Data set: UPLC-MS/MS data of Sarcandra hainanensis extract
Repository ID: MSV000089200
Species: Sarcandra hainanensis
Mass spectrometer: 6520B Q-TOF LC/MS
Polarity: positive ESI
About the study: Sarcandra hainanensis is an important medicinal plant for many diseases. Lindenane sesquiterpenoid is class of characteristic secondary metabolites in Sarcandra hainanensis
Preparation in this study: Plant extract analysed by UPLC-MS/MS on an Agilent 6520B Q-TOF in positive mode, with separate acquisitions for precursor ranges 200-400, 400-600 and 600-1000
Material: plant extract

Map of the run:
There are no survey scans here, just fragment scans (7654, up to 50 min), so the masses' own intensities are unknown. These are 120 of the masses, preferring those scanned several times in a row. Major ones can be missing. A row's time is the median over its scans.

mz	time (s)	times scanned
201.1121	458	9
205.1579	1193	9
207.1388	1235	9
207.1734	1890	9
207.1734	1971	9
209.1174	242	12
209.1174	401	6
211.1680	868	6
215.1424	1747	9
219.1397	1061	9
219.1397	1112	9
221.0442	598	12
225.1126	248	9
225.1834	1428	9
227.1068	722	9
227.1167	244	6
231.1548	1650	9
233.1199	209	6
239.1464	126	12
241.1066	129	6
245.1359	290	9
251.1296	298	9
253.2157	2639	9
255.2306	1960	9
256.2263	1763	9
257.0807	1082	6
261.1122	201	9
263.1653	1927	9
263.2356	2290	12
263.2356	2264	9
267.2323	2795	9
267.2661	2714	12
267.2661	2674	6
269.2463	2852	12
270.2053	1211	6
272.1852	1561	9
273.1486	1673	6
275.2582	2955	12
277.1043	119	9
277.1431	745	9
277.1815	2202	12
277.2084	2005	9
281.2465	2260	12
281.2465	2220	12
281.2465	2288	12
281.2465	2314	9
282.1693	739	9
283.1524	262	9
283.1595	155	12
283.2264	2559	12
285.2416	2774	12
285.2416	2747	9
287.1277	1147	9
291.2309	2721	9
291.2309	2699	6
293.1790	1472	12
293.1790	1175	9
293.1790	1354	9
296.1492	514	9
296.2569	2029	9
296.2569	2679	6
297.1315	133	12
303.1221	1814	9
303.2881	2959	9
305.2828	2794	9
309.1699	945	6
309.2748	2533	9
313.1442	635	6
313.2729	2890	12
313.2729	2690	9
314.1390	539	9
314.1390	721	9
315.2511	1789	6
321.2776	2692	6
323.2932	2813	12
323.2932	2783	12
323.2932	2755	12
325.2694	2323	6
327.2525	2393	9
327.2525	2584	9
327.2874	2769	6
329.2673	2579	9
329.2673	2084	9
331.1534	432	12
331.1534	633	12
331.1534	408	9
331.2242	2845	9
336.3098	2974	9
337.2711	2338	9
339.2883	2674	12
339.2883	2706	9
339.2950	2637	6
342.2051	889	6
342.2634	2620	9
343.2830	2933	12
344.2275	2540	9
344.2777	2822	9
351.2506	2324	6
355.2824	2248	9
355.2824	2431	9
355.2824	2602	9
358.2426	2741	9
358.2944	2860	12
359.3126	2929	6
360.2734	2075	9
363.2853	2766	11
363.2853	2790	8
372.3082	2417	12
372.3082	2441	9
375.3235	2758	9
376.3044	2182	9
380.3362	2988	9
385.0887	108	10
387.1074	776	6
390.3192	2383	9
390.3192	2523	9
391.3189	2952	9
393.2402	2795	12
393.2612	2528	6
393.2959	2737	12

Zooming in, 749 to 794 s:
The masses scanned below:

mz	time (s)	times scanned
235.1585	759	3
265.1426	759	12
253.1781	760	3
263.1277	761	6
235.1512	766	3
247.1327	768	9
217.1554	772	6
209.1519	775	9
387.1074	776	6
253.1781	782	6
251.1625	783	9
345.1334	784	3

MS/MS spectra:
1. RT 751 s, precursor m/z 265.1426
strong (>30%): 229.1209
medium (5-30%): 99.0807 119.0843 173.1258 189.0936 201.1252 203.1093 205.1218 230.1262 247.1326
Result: Ion C15H21O4+, likely [M+H]+ of C15H20O4; structure open. (p = 0.82). Likely class: Prenol lipids.
Peak assignments: m/z 99.0807 C6H11O+ | m/z 119.0843 C9H11+ | m/z 201.1252 C14H17O+ (CH2O2 + H2O lost) | m/z 205.1218 C13H17O2+ (C2H4O2 lost) | m/z 229.1209 C15H17O2+ (2 H2O lost) | m/z 247.1326 C15H19O3+ (H2O lost)
Ranked candidates for C15H20O4 [M+H]+: 14-Hydroxy-Parthenolide, C=C1C(=O)OC2C1CCC(CO)=CCCC1(C)OC21 (0.47) | Coronopilin, C=C1C(=O)OC2C1CCC(C)C1(O)CCC(=O)C21C (0.12) | C=C1C(=O)OC2C1CCC1(C)OC13CCC(C)(O)C23 (0.05) | not listed (0.36)

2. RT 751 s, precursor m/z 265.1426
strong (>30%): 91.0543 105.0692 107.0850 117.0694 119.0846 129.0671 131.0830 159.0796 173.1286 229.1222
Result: Ion C15H21O4+, likely [M+H]+ of C15H20O4; structure open. (p = 0.94). Likely class: Prenol lipids.
Peak assignments: m/z 91.0543 C7H7+ | m/z 105.0692 C8H9+ | m/z 107.0850 C8H11+ | m/z 117.0694 C9H9+ | m/z 119.0846 C9H11+ | m/z 159.0796 C11H11O+ | m/z 229.1222 C15H17O2+ (2 H2O lost)
Ranked candidates: C=C1C(=O)OCC1CC=C(C)CC1CC(C)C(=O)O1 as [M+H]+ (0.06) | C=C1C(=O)OC2C1CCC(C)C(CCC(=O)O)C2(C)O as [M+H-H2O]+ (0.05) | CC1=CCCC(C)C(=O)CC2=C(C)C(=O)OC2(O)C1 as [M+H]+ (0.04) | not listed (0.85)

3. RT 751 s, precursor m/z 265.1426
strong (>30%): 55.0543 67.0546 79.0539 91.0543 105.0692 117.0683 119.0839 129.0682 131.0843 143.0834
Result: Ion C15H21O4+, likely [M+H]+ of C15H20O4; structure open. (p = 0.97). Likely class: Prenol lipids.
Peak assignments: m/z 55.0543 C4H7+ | m/z 67.0546 C5H7+ | m/z 79.0539 C6H7+ | m/z 91.0543 C7H7+ | m/z 105.0692 C8H9+ | m/z 117.0683 C9H9+ | m/z 119.0839 C9H11+ | m/z 143.0834 C11H11+
Ranked candidates for C15H20O4 [M+H]+: C=C1C(=O)OCC1CC=C(C)CC1CC(C)C(=O)O1 (0.28) | not listed (0.72)

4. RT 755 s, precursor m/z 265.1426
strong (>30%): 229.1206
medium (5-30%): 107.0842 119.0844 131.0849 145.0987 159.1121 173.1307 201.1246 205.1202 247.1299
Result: Composition C15H21O4+; not identified further. (p = 1.00).
Peak assignments: m/z 107.0842 C8H11+ | m/z 119.0844 C9H11+ | m/z 173.1307 C13H17+ (C2H4O4 lost) | m/z 201.1246 C14H17O+ (CH2O2 + H2O lost) | m/z 205.1202 C13H17O2+ (C2H4O2 lost) | m/z 229.1206 C15H17O2+ (2 H2O lost) | m/z 247.1299 C15H19O3+ (H2O lost)

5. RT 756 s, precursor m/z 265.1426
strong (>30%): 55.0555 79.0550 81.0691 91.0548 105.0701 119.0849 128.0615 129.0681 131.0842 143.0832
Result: Ion C15H21O4+, likely [M+H]+ of C15H20O4; structure open. (p = 0.97). Likely class: Prenol lipids.
Peak assignments: m/z 55.0555 C4H7+ | m/z 79.0550 C6H7+ | m/z 81.0691 C6H9+ | m/z 91.0548 C7H7+ | m/z 105.0701 C8H9+ | m/z 119.0849 C9H11+
Ranked candidates for C15H20O4 [M+H]+: C=C1C(=O)OCC1CC=C(C)CC1CC(C)C(=O)O1 (0.28) | not listed (0.72)

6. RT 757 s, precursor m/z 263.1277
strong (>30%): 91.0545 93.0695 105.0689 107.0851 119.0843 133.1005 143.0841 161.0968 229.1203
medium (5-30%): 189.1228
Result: Ion C15H19O4+, likely [M+H]+ of C15H18O4; structure open. (p = 0.72).
Peak assignments: m/z 91.0545 C7H7+ | m/z 93.0695 C7H9+ | m/z 105.0689 C8H9+ | m/z 107.0851 C8H11+ | m/z 119.0843 C9H11+ | m/z 143.0841 C11H11+ | m/z 161.0968 C11H13O+

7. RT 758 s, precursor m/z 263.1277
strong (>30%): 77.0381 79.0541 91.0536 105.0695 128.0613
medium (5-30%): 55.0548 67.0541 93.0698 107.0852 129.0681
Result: Ion C15H19O4+, likely [M+H]+ of C15H18O4; structure open. (p = 0.95). Likely class: Prenol lipids.
Peak assignments: m/z 55.0548 C4H7+ | m/z 67.0541 C5H7+ | m/z 77.0381 C6H5+ | m/z 79.0541 C6H7+ | m/z 91.0536 C7H7+ | m/z 93.0698 C7H9+ | m/z 105.0695 C8H9+ | m/z 107.0852 C8H11+

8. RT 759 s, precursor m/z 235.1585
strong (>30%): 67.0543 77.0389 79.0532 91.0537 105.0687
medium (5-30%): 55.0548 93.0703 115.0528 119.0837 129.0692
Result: By mass alone: 55.0548 C4H7+.

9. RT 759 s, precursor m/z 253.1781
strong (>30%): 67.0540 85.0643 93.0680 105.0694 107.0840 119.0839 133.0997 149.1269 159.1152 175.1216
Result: Composition C15H25O3+; not identified further. (p = 1.00).
Peak assignments: m/z 67.0540 C5H7+ | m/z 85.0643 C5H9O+ | m/z 93.0680 C7H9+ | m/z 105.0694 C8H9+ | m/z 107.0840 C8H11+ | m/z 119.0839 C9H11+ | m/z 159.1152 C12H15+

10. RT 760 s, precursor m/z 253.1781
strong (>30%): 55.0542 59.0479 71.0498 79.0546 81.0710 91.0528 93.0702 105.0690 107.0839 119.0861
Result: Ion C15H25O3+, likely [M+H]+ of C15H24O3; structure open. (p = 0.92).
Peak assignments: m/z 55.0542 C4H7+ | m/z 59.0479 C3H7O+ | m/z 71.0498 C4H7O+ | m/z 79.0546 C6H7+ | m/z 81.0710 C6H9+ | m/z 91.0528 C7H7+ | m/z 93.0702 C7H9+ | m/z 105.0690 C8H9+ | m/z 107.0839 C8H11+ | m/z 119.0861 C9H11+

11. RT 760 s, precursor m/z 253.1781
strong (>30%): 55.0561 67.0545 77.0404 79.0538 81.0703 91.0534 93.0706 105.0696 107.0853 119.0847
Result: Ion C15H25O3+, likely [M+H]+ of C15H24O3; structure open. (p = 0.92).
Peak assignments: m/z 67.0545 C5H7+ | m/z 79.0538 C6H7+ | m/z 81.0703 C6H9+ | m/z 91.0534 C7H7+ | m/z 93.0706 C7H9+ | m/z 105.0696 C8H9+ | m/z 107.0853 C8H11+ | m/z 119.0847 C9H11+

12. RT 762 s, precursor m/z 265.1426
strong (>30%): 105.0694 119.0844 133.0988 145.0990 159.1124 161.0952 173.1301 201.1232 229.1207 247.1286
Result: Composition C15H21O4+; not identified further. (p = 1.00).
Peak assignments: m/z 105.0694 C8H9+ | m/z 119.0844 C9H11+ | m/z 161.0952 C11H13O+ | m/z 173.1301 C13H17+ (C2H4O4 lost) | m/z 229.1207 C15H17O2+ (2 H2O lost)

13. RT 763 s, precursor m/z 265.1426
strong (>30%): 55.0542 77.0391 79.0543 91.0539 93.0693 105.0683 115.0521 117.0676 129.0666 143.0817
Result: Ion C15H21O4+, likely [M+H]+ of C15H20O4; structure open. (p = 0.96). Likely class: Prenol lipids.
Peak assignments: m/z 55.0542 C4H7+ | m/z 77.0391 C6H5+ | m/z 79.0543 C6H7+ | m/z 91.0539 C7H7+ | m/z 93.0693 C7H9+ | m/z 105.0683 C8H9+
Ranked candidates for C15H20O4 [M+H]+: C=C1C(=O)OCC1CC=C(C)CC1CC(C)C(=O)O1 (0.28) | not listed (0.72)

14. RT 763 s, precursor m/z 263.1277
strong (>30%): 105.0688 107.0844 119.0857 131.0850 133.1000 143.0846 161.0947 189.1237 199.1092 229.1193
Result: Ion C15H19O4+, likely [M+H]+ of C15H18O4; structure open. (p = 0.72).
Peak assignments: m/z 105.0688 C8H9+ | m/z 107.0844 C8H11+ | m/z 119.0857 C9H11+ | m/z 143.0846 C11H11+ | m/z 161.0947 C11H13O+ | m/z 199.1092 C14H15O+ (CH2O2 + H2O lost)

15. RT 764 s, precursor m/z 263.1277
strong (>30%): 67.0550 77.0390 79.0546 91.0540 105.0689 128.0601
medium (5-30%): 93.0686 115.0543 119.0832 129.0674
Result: Ion C15H19O4+, likely [M+H]+ of C15H18O4; structure open. (p = 0.95). Likely class: Prenol lipids.
Peak assignments: m/z 67.0550 C5H7+ | m/z 77.0390 C6H5+ | m/z 79.0546 C6H7+ | m/z 91.0540 C7H7+ | m/z 93.0686 C7H9+ | m/z 105.0689 C8H9+ | m/z 115.0543 C9H7+

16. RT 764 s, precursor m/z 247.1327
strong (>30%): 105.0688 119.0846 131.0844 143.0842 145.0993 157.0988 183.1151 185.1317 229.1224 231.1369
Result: Composition C15H19O3+; not identified further. (p = 1.00). Likely class: Prenol lipids.
Peak assignments: m/z 105.0688 C8H9+ | m/z 119.0846 C9H11+ | m/z 143.0842 C11H11+ | m/z 183.1151 C14H15+ (CH2O2 + H2O lost) | m/z 185.1317 C14H17+ (CH2O3 lost) | m/z 229.1224 C15H17O2+ (H2O lost)

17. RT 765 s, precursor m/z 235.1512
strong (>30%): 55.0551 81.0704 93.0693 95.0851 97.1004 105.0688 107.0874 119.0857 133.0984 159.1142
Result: Tentative composition C11H23O5+. The call may need more than this one scan. (p = 0.62).
Peak assignments: m/z 55.0551 C4H7+ | m/z 81.0704 C6H9+ | m/z 93.0693 C7H9+ | m/z 95.0851 C7H11+ | m/z 97.1004 C7H13+ | m/z 105.0688 C8H9+ | m/z 119.0857 C9H11+

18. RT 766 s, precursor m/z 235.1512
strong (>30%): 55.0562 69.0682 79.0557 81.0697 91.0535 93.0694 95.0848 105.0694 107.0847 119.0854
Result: Tentative composition C11H23O5+. The call may need more than this one scan. (p = 0.62).
Peak assignments: m/z 69.0682 C5H9+ | m/z 81.0697 C6H9+ | m/z 91.0535 C7H7+ | m/z 93.0694 C7H9+ | m/z 95.0848 C7H11+ | m/z 105.0694 C8H9+ | m/z 107.0847 C8H11+ | m/z 119.0854 C9H11+

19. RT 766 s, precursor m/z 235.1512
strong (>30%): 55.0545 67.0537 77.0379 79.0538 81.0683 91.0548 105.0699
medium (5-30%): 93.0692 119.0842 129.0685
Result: By mass alone: 105.0699 C8H9+, 79.0538 C6H7+, 55.0545 C4H7+. Formula candidates: C15H23S+ 0.37; C11H23O5+ 0.24.

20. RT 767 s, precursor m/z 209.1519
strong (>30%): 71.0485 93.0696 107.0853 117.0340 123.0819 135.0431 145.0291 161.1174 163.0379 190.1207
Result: Tentative composition C13H21O2+. Much of the strong signal is not assigned to this ion.

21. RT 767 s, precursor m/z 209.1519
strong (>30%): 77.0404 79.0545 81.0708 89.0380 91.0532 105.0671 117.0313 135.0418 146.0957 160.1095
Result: Tentative composition C13H21O2+. A better scan would help confirm this. Much of the strong signal is not assigned to this ion.

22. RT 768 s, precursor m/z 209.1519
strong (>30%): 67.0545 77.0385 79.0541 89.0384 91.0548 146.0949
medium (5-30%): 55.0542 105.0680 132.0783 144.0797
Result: Composition C13H21O2+; not identified further. A better scan would help confirm this. (p = 0.96).
Peak assignments: m/z 55.0542 C4H7+ | m/z 67.0545 C5H7+ | m/z 77.0385 C6H5+ | m/z 79.0541 C6H7+ | m/z 89.0384 C7H5+ | m/z 91.0548 C7H7+ | m/z 105.0680 C8H9+

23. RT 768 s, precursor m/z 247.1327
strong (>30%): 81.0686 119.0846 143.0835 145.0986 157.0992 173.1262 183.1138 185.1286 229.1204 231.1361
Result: Composition C15H19O3+; not identified further. (p = 1.00).
Peak assignments: m/z 81.0686 C6H9+ | m/z 119.0846 C9H11+ | m/z 143.0835 C11H11+ | m/z 157.0992 C12H13+ (C3H6O3 lost) | m/z 229.1204 C15H17O2+ (H2O lost)

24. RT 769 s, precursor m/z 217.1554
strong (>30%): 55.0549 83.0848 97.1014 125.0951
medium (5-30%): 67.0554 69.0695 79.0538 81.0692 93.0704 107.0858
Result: By mass alone: 107.0858 C8H11+, 97.1014 C7H13+, 93.0704 C7H9+, 83.0848 C6H11+, 69.0695 C5H9+, 67.0554 C5H7+, 55.0549 C4H7+. Formula candidates: C10H21N2O3+ 0.14; C13H22NaO+ 0.11.

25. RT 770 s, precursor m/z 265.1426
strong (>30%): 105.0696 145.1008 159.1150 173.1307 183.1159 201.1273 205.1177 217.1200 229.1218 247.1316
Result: Ion C15H21O4+, likely [M+H]+ of C15H20O4; structure open. (p = 0.82).
Peak assignments: m/z 105.0696 C8H9+ | m/z 159.1150 C12H15+ | m/z 173.1307 C13H17+ (C2H4O4 lost) | m/z 183.1159 C14H15+ | m/z 201.1273 C14H17O+ (CH2O2 + H2O lost) | m/z 217.1200 C14H17O2+ (CH4O2 lost) | m/z 229.1218 C15H17O2+ (2 H2O lost) | m/z 247.1316 C15H19O3+ (H2O lost)

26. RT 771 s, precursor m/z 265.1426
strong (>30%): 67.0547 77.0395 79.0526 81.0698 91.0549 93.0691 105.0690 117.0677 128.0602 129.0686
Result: Ion C15H21O4+, likely [M+H]+ of C15H20O4; structure open. (p = 0.97). Likely class: Prenol lipids.
Peak assignments: m/z 67.0547 C5H7+ | m/z 77.0395 C6H5+ | m/z 79.0526 C6H7+ | m/z 81.0698 C6H9+ | m/z 91.0549 C7H7+ | m/z 93.0691 C7H9+ | m/z 105.0690 C8H9+ | m/z 117.0677 C9H9+
Ranked candidates for C15H20O4 [M+H]+: C=C1C(=O)OCC1CC=C(C)CC1CC(C)C(=O)O1 (0.28) | not listed (0.72)

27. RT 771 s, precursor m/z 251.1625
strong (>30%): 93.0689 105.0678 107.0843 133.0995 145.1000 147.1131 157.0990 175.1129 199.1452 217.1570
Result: Ion C15H23O3+, likely [M+H]+ of C15H22O3; structure open. (p = 0.82).
Peak assignments: m/z 93.0689 C7H9+ | m/z 105.0678 C8H9+ | m/z 107.0843 C8H11+ | m/z 157.0990 C12H13+

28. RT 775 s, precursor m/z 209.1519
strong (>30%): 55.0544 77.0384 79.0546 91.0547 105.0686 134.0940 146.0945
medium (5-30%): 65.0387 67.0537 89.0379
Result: Composition C13H21O2+; not identified further. (p = 0.99).
Peak assignments: m/z 55.0544 C4H7+ | m/z 65.0387 C5H5+ | m/z 67.0537 C5H7+ | m/z 77.0384 C6H5+ | m/z 79.0546 C6H7+ | m/z 89.0379 C7H5+ | m/z 91.0547 C7H7+ | m/z 105.0686 C8H9+

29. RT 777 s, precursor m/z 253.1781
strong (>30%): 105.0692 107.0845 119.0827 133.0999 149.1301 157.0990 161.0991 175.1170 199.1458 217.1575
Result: Ion C15H25O3+, likely [M+H]+ of C15H24O3; structure open. (p = 0.79).
Peak assignments: m/z 105.0692 C8H9+ | m/z 107.0845 C8H11+ | m/z 157.0990 C12H13+ | m/z 199.1458 C15H19+ (3 H2O lost) | m/z 217.1575 C15H21O+ (2 H2O lost)

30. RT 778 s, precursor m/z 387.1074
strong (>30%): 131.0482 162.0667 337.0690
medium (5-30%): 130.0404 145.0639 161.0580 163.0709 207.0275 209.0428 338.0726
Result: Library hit: Cleomiscosin A; C20H18O8; [M+H]+; COc1cc(C2Oc3c(OC)cc4ccc(=O)oc4c3OC2CO)ccc1O. (Coumarinolignans).
Peak assignments: m/z 131.0482 C9H7O+ | m/z 145.0639 C10H9O+ | m/z 161.0580 C10H9O2+ | m/z 207.0275 C10H7O5+ | m/z 209.0428 C10H9O5+ | m/z 337.0690 C19H13O6+

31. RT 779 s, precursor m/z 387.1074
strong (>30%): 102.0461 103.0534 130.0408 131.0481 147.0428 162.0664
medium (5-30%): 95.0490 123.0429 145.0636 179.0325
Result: Ion C20H19O8+, likely [M+H]+ of C20H18O8; structure open. (p = 1.00). Likely class: Coumarinolignans.
Peak assignments: m/z 95.0490 C6H7O+ | m/z 103.0534 C8H7+ | m/z 123.0429 C7H7O2+ | m/z 131.0481 C9H7O+ | m/z 145.0636 C10H9O+ | m/z 147.0428 C9H7O2+ | m/z 179.0325 C9H7O4+

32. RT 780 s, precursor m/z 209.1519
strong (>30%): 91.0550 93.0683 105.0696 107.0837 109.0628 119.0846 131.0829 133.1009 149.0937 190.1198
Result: Ion C13H21O2+, likely [M+H]+ of C13H20O2; structure open. (p = 0.82).
Peak assignments: m/z 91.0550 C7H7+ | m/z 93.0683 C7H9+ | m/z 105.0696 C8H9+ | m/z 107.0837 C8H11+ | m/z 109.0628 C7H9O+ | m/z 119.0846 C9H11+ (C4H10O2 lost)

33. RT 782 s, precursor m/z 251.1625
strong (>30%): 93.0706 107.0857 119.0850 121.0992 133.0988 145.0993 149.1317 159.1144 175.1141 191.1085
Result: Ion C15H23O3+, likely [M+H]+ of C15H22O3; structure open. (p = 0.88).
Peak assignments: m/z 93.0706 C7H9+ | m/z 107.0857 C8H11+ | m/z 119.0850 C9H11+ | m/z 149.1317 C11H17+
Ranked candidates for C15H22O3 [M+H]+: Nardosinone, CC1CCC=C2C(=O)CC3OOC(C)(C)C3C21C (0.10) | CC1=C2C3OC(=O)C(C)C3(O)CCC2(C)CCC1 (0.04) | CC1=CC23OOC(=O)C(C)C2CCC(C)C3CC1 (0.04) | not listed (0.82)

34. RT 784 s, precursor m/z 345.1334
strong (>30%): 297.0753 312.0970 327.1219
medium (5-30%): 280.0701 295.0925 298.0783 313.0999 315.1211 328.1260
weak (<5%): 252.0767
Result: Ion C19H21O6+, likely [M+H]+ of C19H20O6; structure open. (p = 0.80).
Peak assignments: m/z 295.0925 C18H15O4+ | m/z 297.0753 C17H13O5+ | m/z 315.1211 C18H19O5+ (CH2O lost) | m/z 327.1219 C19H19O5+ (H2O lost)

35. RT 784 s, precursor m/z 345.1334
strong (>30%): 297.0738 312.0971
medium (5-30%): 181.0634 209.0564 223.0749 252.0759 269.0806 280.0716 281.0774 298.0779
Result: Tentative composition C19H21O6+. (p = 0.57).
Peak assignments: m/z 181.0634 C13H9O+ | m/z 223.0749 C15H11O2+ | m/z 269.0806 C16H13O4+ (C3H8O2 lost) | m/z 281.0774 C17H13O4+ | m/z 297.0738 C17H13O5+

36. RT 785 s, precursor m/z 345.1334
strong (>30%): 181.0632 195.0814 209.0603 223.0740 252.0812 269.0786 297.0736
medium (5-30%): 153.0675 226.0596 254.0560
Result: Ion C19H21O6+, likely [M+H]+ of C19H20O6; structure open. (p = 0.76).
Peak assignments: m/z 181.0632 C13H9O+ | m/z 209.0603 C14H9O2+ | m/z 223.0740 C15H11O2+ | m/z 269.0786 C16H13O4+ (C3H8O2 lost) | m/z 297.0736 C17H13O5+

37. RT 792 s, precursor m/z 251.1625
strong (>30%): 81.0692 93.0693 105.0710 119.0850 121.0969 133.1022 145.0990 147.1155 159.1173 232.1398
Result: Ion C15H23O3+, likely [M+H]+ of C15H22O3; structure open. (p = 0.87).
Peak assignments: m/z 81.0692 C6H9+ | m/z 93.0693 C7H9+ | m/z 119.0850 C9H11+ | m/z 147.1155 C11H15+ | m/z 159.1173 C12H15+ (C3H8O3 lost)

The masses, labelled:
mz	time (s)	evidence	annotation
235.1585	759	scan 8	unknown
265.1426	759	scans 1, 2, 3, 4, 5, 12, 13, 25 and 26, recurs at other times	probably C15H20O4 [M+H]+ (perhaps background, or a peak's tail)
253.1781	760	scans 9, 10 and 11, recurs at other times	probably C15H24O3 [M+H]+ (perhaps background, or a peak's tail)
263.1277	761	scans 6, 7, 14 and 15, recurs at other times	probably C15H18O4 [M+H]+ (perhaps background, or a peak's tail)
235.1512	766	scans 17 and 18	tentatively C11H23O5+
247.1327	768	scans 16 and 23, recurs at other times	C15H19O3+ (perhaps background, or a peak's tail)
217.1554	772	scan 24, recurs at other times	unknown (perhaps background, or a peak's tail)
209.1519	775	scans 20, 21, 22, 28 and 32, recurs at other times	probably C13H20O2 [M+H]+ (perhaps background, or a peak's tail)
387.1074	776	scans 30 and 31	putatively Cleomiscosin A, C20H18O8 [M+H]+
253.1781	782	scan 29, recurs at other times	probably C15H24O3 [M+H]+ (perhaps background, or a peak's tail)
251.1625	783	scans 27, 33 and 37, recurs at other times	probably C15H22O3 [M+H]+ (perhaps background, or a peak's tail)
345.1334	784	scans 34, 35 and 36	probably C19H20O6 [M+H]+